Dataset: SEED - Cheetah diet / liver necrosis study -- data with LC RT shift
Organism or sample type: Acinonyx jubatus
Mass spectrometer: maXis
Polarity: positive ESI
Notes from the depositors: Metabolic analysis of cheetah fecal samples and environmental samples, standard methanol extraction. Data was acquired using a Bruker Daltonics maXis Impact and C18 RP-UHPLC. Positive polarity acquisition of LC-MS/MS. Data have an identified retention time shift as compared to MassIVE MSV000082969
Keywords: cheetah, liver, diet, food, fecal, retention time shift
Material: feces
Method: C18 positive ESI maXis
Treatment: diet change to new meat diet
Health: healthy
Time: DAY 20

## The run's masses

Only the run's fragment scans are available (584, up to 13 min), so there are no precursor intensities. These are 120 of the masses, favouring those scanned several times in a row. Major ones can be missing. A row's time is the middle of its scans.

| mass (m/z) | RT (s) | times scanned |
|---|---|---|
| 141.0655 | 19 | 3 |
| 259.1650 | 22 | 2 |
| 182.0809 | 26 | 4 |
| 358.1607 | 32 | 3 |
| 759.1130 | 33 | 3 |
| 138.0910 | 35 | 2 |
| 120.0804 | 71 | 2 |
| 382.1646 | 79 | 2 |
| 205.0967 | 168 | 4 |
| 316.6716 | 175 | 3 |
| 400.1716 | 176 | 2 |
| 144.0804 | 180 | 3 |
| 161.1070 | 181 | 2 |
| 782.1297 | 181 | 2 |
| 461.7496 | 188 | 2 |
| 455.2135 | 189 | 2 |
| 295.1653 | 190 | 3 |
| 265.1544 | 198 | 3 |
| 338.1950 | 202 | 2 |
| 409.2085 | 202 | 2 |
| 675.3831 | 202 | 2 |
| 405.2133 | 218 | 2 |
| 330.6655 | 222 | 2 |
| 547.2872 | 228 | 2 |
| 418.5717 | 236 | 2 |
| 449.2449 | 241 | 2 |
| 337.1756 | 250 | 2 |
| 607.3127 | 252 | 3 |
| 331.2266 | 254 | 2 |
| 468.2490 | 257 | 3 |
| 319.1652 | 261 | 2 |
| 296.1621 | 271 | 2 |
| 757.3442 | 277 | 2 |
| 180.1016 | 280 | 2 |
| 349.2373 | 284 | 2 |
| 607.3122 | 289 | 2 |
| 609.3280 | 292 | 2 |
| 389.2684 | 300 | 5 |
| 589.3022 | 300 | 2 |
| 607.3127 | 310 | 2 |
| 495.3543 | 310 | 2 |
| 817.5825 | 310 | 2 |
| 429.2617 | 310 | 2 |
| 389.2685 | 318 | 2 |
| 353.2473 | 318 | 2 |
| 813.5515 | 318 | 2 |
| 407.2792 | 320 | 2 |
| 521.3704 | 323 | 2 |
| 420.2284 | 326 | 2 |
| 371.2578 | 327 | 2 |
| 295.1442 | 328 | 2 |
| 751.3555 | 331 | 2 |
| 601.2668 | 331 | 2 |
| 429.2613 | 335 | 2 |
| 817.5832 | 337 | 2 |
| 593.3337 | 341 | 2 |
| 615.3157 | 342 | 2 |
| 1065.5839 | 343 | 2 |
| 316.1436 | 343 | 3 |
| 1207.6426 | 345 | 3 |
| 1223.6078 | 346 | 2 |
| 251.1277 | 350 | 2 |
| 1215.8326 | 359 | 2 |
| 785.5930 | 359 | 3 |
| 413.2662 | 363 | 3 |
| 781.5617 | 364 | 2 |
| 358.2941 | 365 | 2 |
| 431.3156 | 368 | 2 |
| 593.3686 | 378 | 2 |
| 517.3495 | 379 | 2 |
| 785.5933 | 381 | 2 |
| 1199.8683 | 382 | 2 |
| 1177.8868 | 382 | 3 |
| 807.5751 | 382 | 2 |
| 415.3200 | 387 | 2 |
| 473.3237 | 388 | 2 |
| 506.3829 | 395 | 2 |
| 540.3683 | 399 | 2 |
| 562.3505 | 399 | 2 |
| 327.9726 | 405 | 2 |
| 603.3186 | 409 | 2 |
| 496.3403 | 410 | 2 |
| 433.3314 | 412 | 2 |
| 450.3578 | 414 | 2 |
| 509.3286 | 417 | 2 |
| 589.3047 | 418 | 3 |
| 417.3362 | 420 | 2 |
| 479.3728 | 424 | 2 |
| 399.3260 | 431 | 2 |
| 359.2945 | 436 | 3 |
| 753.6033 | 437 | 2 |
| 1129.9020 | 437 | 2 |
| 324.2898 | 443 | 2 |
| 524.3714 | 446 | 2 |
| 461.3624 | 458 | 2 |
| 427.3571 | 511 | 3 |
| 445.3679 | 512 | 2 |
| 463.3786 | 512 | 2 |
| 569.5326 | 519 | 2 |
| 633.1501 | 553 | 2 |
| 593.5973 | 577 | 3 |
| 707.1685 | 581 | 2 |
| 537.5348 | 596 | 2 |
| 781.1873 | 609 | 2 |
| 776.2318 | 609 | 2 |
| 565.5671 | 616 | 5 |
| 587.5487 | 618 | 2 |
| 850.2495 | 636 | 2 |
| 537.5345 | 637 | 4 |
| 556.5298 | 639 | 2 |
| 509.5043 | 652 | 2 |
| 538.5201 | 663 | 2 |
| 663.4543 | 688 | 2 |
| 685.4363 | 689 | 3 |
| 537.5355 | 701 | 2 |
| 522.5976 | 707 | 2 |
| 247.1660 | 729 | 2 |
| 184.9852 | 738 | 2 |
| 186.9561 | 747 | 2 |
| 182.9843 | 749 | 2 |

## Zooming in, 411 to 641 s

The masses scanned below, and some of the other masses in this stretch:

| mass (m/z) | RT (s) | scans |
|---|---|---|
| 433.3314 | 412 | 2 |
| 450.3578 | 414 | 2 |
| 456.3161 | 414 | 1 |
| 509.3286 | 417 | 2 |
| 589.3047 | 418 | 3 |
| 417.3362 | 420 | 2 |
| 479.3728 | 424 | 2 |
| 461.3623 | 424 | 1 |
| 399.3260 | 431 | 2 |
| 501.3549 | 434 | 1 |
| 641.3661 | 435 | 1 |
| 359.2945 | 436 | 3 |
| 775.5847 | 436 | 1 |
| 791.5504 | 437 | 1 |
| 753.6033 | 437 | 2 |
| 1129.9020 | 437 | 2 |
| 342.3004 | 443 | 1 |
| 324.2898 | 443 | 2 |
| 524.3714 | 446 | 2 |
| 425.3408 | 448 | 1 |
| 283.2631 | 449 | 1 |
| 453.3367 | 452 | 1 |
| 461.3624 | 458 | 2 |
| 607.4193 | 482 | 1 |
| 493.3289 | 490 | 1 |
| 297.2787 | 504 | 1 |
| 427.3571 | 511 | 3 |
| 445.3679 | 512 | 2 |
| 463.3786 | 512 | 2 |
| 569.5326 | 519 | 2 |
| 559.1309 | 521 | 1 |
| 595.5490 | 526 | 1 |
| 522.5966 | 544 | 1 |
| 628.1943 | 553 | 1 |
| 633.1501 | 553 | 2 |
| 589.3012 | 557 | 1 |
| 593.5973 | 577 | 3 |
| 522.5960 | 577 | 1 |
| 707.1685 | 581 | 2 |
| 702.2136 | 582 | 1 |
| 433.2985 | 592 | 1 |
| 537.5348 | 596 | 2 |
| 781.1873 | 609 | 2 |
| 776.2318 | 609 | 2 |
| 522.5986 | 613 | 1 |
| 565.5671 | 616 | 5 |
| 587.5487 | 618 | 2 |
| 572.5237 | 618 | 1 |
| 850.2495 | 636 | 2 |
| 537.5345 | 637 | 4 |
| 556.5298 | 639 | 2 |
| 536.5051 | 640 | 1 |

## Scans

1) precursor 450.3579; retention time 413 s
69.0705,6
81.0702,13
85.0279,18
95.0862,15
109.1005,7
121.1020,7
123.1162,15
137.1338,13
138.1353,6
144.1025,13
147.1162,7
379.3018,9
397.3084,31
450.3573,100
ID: The ion is C27H48NO4+.
Fragment ions: m/z 69.0705 C5H9+; m/z 81.0702 C6H9+; m/z 85.0279 C4H5O2+; m/z 95.0862 C7H11+; m/z 109.1005 C8H13+; m/z 123.1162 C9H15+; m/z 144.1025 C7H14NO2+; m/z 147.1162 C11H15+; m/z 397.3084 C27H41O2+ (2 H2O + NH3 lost); m/z 450.3573 precursor

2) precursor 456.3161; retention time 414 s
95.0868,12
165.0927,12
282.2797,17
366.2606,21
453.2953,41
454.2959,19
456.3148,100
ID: Ion formula probably C27H44NaO4+. The selected precursor is its M+1 isotope peak.

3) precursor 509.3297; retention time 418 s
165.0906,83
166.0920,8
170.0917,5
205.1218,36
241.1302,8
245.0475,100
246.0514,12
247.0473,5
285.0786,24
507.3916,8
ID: Likely formula C29H48O5S ([M+H]+, ion C29H49O5S+).
Fragment ions: m/z 165.0906 C10H13O2+; m/z 205.1218 C13H17O2+; m/z 245.0475 C10H13O5S+; m/z 285.0786 C13H17O5S+
Possible structures for C29H48O5S [M+H]+ (probability): 0.10 Cc1c(C)c2c(c(C)c1OS(=O)(=O)O)CCC(C)(C=CCC(C)CCCC(C)CCCC(C)C)O2 (in silico); 0.90 none of these

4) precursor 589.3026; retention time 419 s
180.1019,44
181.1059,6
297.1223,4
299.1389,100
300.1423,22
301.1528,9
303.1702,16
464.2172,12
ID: Tentatively C=CC1=C(C)C(Cc2[nH]c(Cc3[nH]c(C=C4NC(=O)C(C)=C4CC)c(C)c3CCC(=O)O)c(CCC(=O)O)c2C)NC1=O or a related isomer (C33H40N4O6, [M+H]+). Likely class: Tetrapyrroles and derivatives.
Fragment ions: m/z 180.1019 C10H14NO2+; m/z 297.1223 C17H17N2O3+; m/z 299.1389 C17H19N2O3+; m/z 301.1528 C17H21N2O3+; m/z 303.1702 C17H23N2O3+; m/z 464.2172 C26H30N3O5+

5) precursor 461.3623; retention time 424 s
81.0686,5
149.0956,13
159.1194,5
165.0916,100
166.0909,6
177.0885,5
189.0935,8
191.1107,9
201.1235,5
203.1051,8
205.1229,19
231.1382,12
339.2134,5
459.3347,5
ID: Tentatively 13'-carboxy-alpha-tocopherol, Cc1c(C)c2c(c(C)c1O)CCC(C)(CCCC(C)CCCC(C)CCCC(C)C(=O)O)O2 or a related isomer (C29H48O4, [M+H]+). This scan alone may not settle the call.
Fragment ions: m/z 149.0956 C10H13O+; m/z 165.0916 C10H13O2+; m/z 205.1229 C13H17O2+; m/z 231.1382 C15H19O2+
Possible structures for C29H48O4 [M+H]+ (probability): 0.33 13'-carboxy-alpha-tocopherol, Cc1c(C)c2c(c(C)c1O)CCC(C)(CCCC(C)CCCC(C)CCCC(C)C(=O)O)O2; 0.03 CCCC(Oc1c(C)c(C)c2c(c1C)CCC(C)(CCCC(C)CCCC(C)C)O2)C(=O)O; 0.03 Cc1c(C)c2c(c(C)c1O)CCC(C)(CCCC(C)CCCC(CCCC(C)C)C(=O)O)O2 (in silico); 0.61 none of these

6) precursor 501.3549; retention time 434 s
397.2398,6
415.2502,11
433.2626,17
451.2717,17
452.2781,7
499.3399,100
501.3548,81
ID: The ion is C29H50NaO5+. This ion alone may not settle the call.

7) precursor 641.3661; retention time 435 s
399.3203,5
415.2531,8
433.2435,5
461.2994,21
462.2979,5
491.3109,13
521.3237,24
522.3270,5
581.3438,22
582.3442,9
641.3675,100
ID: Likely formula C35H54O9 ([M+Na]+, ion C35H54NaO9+).
Fragment ions: m/z 433.2435 C21H37O9+; m/z 462.2979 C27H42O6+•; m/z 491.3109 C30H44NaO4+; m/z 581.3438 C33H50NaO7+ (C2H4O2 lost); m/z 641.3675 precursor
Possible structures for C35H54O9 [M+Na]+ (probability): 0.18 CC(=O)OC1CC2C(=O)CC3C(CCC4(C)C(C(C)C(OC(C)=O)C(CC(C)C)OC(C)=O)CCC34)C2(C)CC1OC(C)=O; 0.10 CC(=O)OC1CCC2(C)C(C1)C(=O)CC1C2CCC2(C)C1CC(OC(C)=O)C2C(C)CC(OC(C)=O)C(OC(C)=O)C(C)C; 0.06 CC(=O)OCC12CCC3C(CCC4CC(=O)CCC43C)C1CC(O)C21OC1(C)C(OC(C)=O)C(C)C(C)C(C)(C)OC(C)=O; 0.06 CC(=O)OCC(CCCC(C)C1CCC2C3C(OC(C)=O)CC4CC(OC(C)=O)CCC4(C)C3CC(=O)C12C)COC(C)=O (in silico); 0.60 none of these

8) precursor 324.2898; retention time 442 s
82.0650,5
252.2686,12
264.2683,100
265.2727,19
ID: Tentatively the lipid Cer 20:1;O2 (C20H39NO3, [M+H-H2O]+).
Fragment ions: m/z 82.0650 C5H8N+; m/z 252.2686 C17H34N+ (C3H4O2 lost); m/z 264.2683 C18H34N+ (C2H4O2 lost)

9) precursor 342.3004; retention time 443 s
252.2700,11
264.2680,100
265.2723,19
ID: Likely the lipid Cer 20:1;O2 (C20H39NO3, [M+H]+).
Fragment ions: m/z 264.2680 C18H34N+ (C2H6O3 lost)

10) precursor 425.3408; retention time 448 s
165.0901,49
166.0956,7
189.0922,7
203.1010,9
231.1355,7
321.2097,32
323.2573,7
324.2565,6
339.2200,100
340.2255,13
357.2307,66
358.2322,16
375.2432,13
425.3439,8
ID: Ion formula probably C29H45O2+. Much of the strong signal is not assigned to this ion.

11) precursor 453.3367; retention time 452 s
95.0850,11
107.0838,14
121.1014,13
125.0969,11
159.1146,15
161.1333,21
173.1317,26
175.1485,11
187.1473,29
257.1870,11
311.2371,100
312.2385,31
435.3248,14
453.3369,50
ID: Likely formula C30H44O3 ([M+H]+, ion C30H45O3+). Likely class: Prenol lipids.
Fragment ions: m/z 95.0850 C7H11+; m/z 121.1014 C9H13+; m/z 173.1317 C13H17+; m/z 175.1485 C13H19+; m/z 187.1473 C14H19+; m/z 311.2371 C22H31O+; m/z 435.3248 C30H43O2+ (H2O lost); m/z 453.3369 precursor
Possible structures (probability): 0.09 CC(=CCCC(CO)C1CCC2(C)C3=C(CCC12C)C1(C)CCC(=O)C(C)(C)C1CC3)C(=O)O as [M+H-H2O]+; 0.07 CC(=CC=CC(C)C1CCC2(C)C3CCC4C(C)(C)C(=O)CCC45CC35CCC12C)C(=O)O as [M+H]+; 0.07 Ganodermalactone X, CC1=CCC(C(C)C2CCC3(C)C4=C(CCC23C)C2(C)CCC(=O)C(C)(C)C2CC4)OC1=O as [M+H]+; 0.77 none of these

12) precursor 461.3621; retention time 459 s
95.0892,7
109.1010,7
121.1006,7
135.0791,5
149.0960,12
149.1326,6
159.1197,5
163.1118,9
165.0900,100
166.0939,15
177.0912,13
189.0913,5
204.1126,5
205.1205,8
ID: Likely formula C29H48O4 ([M+H]+, ion C29H49O4+). Likely class: Prenol lipids.
Fragment ions: m/z 109.1010 C8H13+; m/z 121.1006 C9H13+; m/z 149.0960 C10H13O+; m/z 149.1326 C11H17+; m/z 163.1118 C11H15O+; m/z 165.0900 C10H13O2+; m/z 177.0912 C11H13O2+; m/z 189.0913 C12H13O2+
Possible structures for C29H48O4 [M+H]+ (probability): 0.47 13'-carboxy-alpha-tocopherol, Cc1c(C)c2c(c(C)c1O)CCC(C)(CCCC(C)CCCC(C)CCCC(C)C(=O)O)O2; 0.05 Cc1c(O)cc2c(c1C)OC(C)(CCCC(C)C(CCC(C)CCCC(C)C)C(=O)O)CC2; 0.48 none of these

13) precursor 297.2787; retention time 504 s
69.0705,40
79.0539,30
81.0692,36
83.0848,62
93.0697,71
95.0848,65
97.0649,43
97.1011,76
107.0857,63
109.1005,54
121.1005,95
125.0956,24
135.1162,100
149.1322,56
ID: Likely formula C19H36O2 ([M+H]+, ion C19H37O2+). Likely class: Fatty Acyls.
Fragment ions: m/z 69.0705 C5H9+; m/z 79.0539 C6H7+; m/z 81.0692 C6H9+; m/z 83.0848 C6H11+; m/z 93.0697 C7H9+; m/z 95.0848 C7H11+; m/z 97.0649 C6H9O+; m/z 97.1011 C7H13+; m/z 107.0857 C8H11+; m/z 109.1005 C8H13+; m/z 121.1005 C9H13+; m/z 125.0956 C8H13O+; m/z 135.1162 C10H15+; m/z 149.1322 C11H17+

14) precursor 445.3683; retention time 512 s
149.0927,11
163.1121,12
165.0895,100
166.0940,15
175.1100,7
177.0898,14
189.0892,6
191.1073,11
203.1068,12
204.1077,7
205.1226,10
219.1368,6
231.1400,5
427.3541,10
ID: The ion is C29H49O3+. This scan alone may not settle the call.

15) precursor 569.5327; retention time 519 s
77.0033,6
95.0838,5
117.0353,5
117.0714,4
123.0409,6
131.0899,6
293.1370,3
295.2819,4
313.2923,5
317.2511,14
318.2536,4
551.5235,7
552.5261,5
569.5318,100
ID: Likely inorganic or metal-containing ion. This scan alone may not settle the call.

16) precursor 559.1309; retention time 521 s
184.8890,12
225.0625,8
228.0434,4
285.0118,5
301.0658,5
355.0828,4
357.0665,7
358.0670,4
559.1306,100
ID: Likely siloxane background ion. This scan alone may not settle the call.

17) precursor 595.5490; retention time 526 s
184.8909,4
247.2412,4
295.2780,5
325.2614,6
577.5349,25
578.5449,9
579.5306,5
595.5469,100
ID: Likely inorganic or metal-containing ion.

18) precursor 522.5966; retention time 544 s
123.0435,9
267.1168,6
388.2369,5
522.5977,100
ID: The ion is C36H76N+.

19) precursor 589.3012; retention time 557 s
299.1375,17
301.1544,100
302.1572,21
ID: Likely formula C33H40N4O6 ([M+H]+, ion C33H41N4O6+). Likely class: Tetrapyrroles and derivatives.
Fragment ions: m/z 299.1375 C17H19N2O3+; m/z 301.1544 C17H21N2O3+
Possible structures for C33H40N4O6 [M+H]+ (probability): 0.25 CCC1=C(C)C(=Cc2[nH]c(Cc3[nH]c(C=C4NC(=O)C(CC)=C4C)c(C)c3CCC(=O)O)c(CCC(=O)O)c2C)NC1=O; 0.20 CCC1=C(C)C(=Cc2[nH]c(Cc3[nH]c(C=C4NC(=O)C(C)=C4CC)c(C)c3CCC(=O)O)c(CCC(=O)O)c2C)NC1=O; 0.06 CCC1=C(C)C(=O)N=C1Cc1[nH]c(Cc2[nH]c(CC3=NC(=O)C(C)=C3CC)c(C)c2CCC(=O)O)c(CCC(=O)O)c1C; 0.04 CCC1=C(C)C(=O)NC1=Cc1[nH]c(Cc2[nH]c(CC3=NC(=O)C(C)=C3CC)c(CCC(=O)O)c2C)c(C)c1CCC(=O)O; 0.45 none of these

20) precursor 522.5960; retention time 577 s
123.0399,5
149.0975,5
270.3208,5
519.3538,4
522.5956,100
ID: Ion formula probably C36H76N+.

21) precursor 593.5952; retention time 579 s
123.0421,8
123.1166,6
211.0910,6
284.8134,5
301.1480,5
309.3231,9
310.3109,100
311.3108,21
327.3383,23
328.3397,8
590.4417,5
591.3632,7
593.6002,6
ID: Ion formula probably C38H77N2O2+. The call may need more than this one scan.
Fragment ions: m/z 123.1166 C9H15+; m/z 310.3109 C20H40NO+; m/z 593.6002 precursor
Possible structures for C38H76N2O2 [M+H]+ (probability): 0.45 CCCCCCCCCCCCCCCCCC(=O)NCCNC(=O)CCCCCCCCCCCCCCCCC; 0.03 N-(2-aminoethyl)-N-octadecanoyloctadecanamide, CCCCCCCCCCCCCCCCCC(=O)N(CCN)C(=O)CCCCCCCCCCCCCCCCC; 0.52 none of these

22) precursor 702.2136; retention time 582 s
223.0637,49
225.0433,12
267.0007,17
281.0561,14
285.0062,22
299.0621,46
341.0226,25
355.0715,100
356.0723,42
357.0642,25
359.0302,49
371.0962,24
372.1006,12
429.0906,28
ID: Likely siloxane background ion.

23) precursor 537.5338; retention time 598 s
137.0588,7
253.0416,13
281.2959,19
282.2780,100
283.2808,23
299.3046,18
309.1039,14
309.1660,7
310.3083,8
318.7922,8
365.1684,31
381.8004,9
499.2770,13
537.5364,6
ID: Likely N-[2-(hexadecanoylamino)ethyl]hexadecanamide, CCCCCCCCCCCCCCCC(=O)NCCNC(=O)CCCCCCCCCCCCCCC or a close isomer (C34H68N2O2, [M+H]+). Likely class: Fatty Acyls.
Fragment ions: m/z 137.0588 C8H9O2+; m/z 281.2959 C18H37N2+; m/z 282.2780 C18H36NO+; m/z 299.3046 C18H39N2O+; m/z 537.5364 precursor

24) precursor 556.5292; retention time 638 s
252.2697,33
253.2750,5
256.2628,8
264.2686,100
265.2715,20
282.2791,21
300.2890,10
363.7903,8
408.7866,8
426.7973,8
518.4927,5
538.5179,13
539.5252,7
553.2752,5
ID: Tentatively the lipid Cer 34:0;O3 (C34H69NO4, [M+H]+).
Fragment ions: m/z 256.2628 C16H34NO+; m/z 264.2686 C18H34N+; m/z 282.2791 C18H36NO+; m/z 300.2890 C18H38NO2+; m/z 538.5179 C34H68NO3+ (H2O lost)

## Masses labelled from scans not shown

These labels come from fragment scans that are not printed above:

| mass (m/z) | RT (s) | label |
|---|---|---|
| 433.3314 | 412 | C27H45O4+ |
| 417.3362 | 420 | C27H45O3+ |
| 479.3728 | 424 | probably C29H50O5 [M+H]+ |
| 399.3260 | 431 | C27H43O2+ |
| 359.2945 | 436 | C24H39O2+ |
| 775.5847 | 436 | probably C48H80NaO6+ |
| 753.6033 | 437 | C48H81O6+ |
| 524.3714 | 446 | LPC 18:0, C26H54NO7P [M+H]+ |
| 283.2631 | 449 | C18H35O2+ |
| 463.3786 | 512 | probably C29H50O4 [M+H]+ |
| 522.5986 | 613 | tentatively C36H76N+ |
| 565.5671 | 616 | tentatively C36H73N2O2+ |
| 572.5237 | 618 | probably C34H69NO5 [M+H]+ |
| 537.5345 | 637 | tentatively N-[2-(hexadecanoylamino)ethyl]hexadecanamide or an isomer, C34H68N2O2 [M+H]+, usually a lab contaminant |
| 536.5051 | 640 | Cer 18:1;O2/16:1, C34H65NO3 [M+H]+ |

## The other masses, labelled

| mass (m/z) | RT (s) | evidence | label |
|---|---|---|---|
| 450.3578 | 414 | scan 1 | C27H48NO4+ |
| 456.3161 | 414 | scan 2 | perhaps an isotope peak of C27H44NaO4+ |
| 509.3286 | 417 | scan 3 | probably C29H48O5S [M+H]+ |
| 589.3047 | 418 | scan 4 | tentatively C=CC1=C(C)C(Cc2[nH]c(Cc3[nH]c(C=C4NC(=O)C(C)=C4CC)c(C)c3CCC(=O)O)c(CCC(=O)O)c2C)NC1=O or an isomer, C33H40N4O6 [M+H]+ |
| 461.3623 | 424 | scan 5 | tentatively 13'-carboxy-alpha-tocopherol or an isomer, C29H48O4 [M+H]+ |
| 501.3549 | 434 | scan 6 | probably C29H50NaO5+ |
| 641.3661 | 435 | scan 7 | probably C35H54O9 [M+Na]+ |
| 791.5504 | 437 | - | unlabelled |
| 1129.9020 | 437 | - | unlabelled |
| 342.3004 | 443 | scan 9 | likely Cer 20:1;O2, C20H39NO3 [M+H]+ |
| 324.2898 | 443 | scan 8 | tentatively Cer 20:1;O2, C20H39NO3 [M+H-H2O]+ |
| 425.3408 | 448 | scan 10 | tentatively C29H45O2+ (the spectrum may be mixed) |
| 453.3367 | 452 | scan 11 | probably C30H44O3 [M+H]+ |
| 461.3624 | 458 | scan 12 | probably C29H48O4 [M+H]+ |
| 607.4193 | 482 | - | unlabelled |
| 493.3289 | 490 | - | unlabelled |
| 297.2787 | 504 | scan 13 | probably C19H36O2 [M+H]+ |
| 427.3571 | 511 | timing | probably [M+H-2H2O]+ of the molecule that gives 463.3786 (C29H50O4) |
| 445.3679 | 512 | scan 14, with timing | probably [M+H-H2O]+ of the molecule that gives 463.3786 (C29H50O4) |
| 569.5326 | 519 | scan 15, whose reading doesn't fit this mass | unlabelled |
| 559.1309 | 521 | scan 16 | probably a siloxane background ion |
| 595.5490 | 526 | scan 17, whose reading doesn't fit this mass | unlabelled |
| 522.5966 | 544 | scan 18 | probably C36H76N+ |
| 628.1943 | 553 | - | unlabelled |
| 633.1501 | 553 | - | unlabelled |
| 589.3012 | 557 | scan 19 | probably C33H40N4O6 [M+H]+ |
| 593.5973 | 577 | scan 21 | tentatively C38H77N2O2+ |
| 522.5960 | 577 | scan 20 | tentatively C36H76N+ |
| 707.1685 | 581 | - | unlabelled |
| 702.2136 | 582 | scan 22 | probably a siloxane background ion |
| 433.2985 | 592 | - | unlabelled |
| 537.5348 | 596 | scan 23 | likely N-[2-(hexadecanoylamino)ethyl]hexadecanamide or an isomer, C34H68N2O2 [M+H]+, usually a lab contaminant |
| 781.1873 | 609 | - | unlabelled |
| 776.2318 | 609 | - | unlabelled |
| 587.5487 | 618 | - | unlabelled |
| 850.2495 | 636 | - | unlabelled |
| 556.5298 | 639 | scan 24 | tentatively Cer 34:0;O3, C34H69NO4 [M+H]+ |

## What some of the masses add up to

- At 512 s, 3 masses probably come from one molecule, C29H50O4: 463.3786 [M+H]+, 445.3679 [M+H-H2O]+ and 427.3571 [M+H-2H2O]+.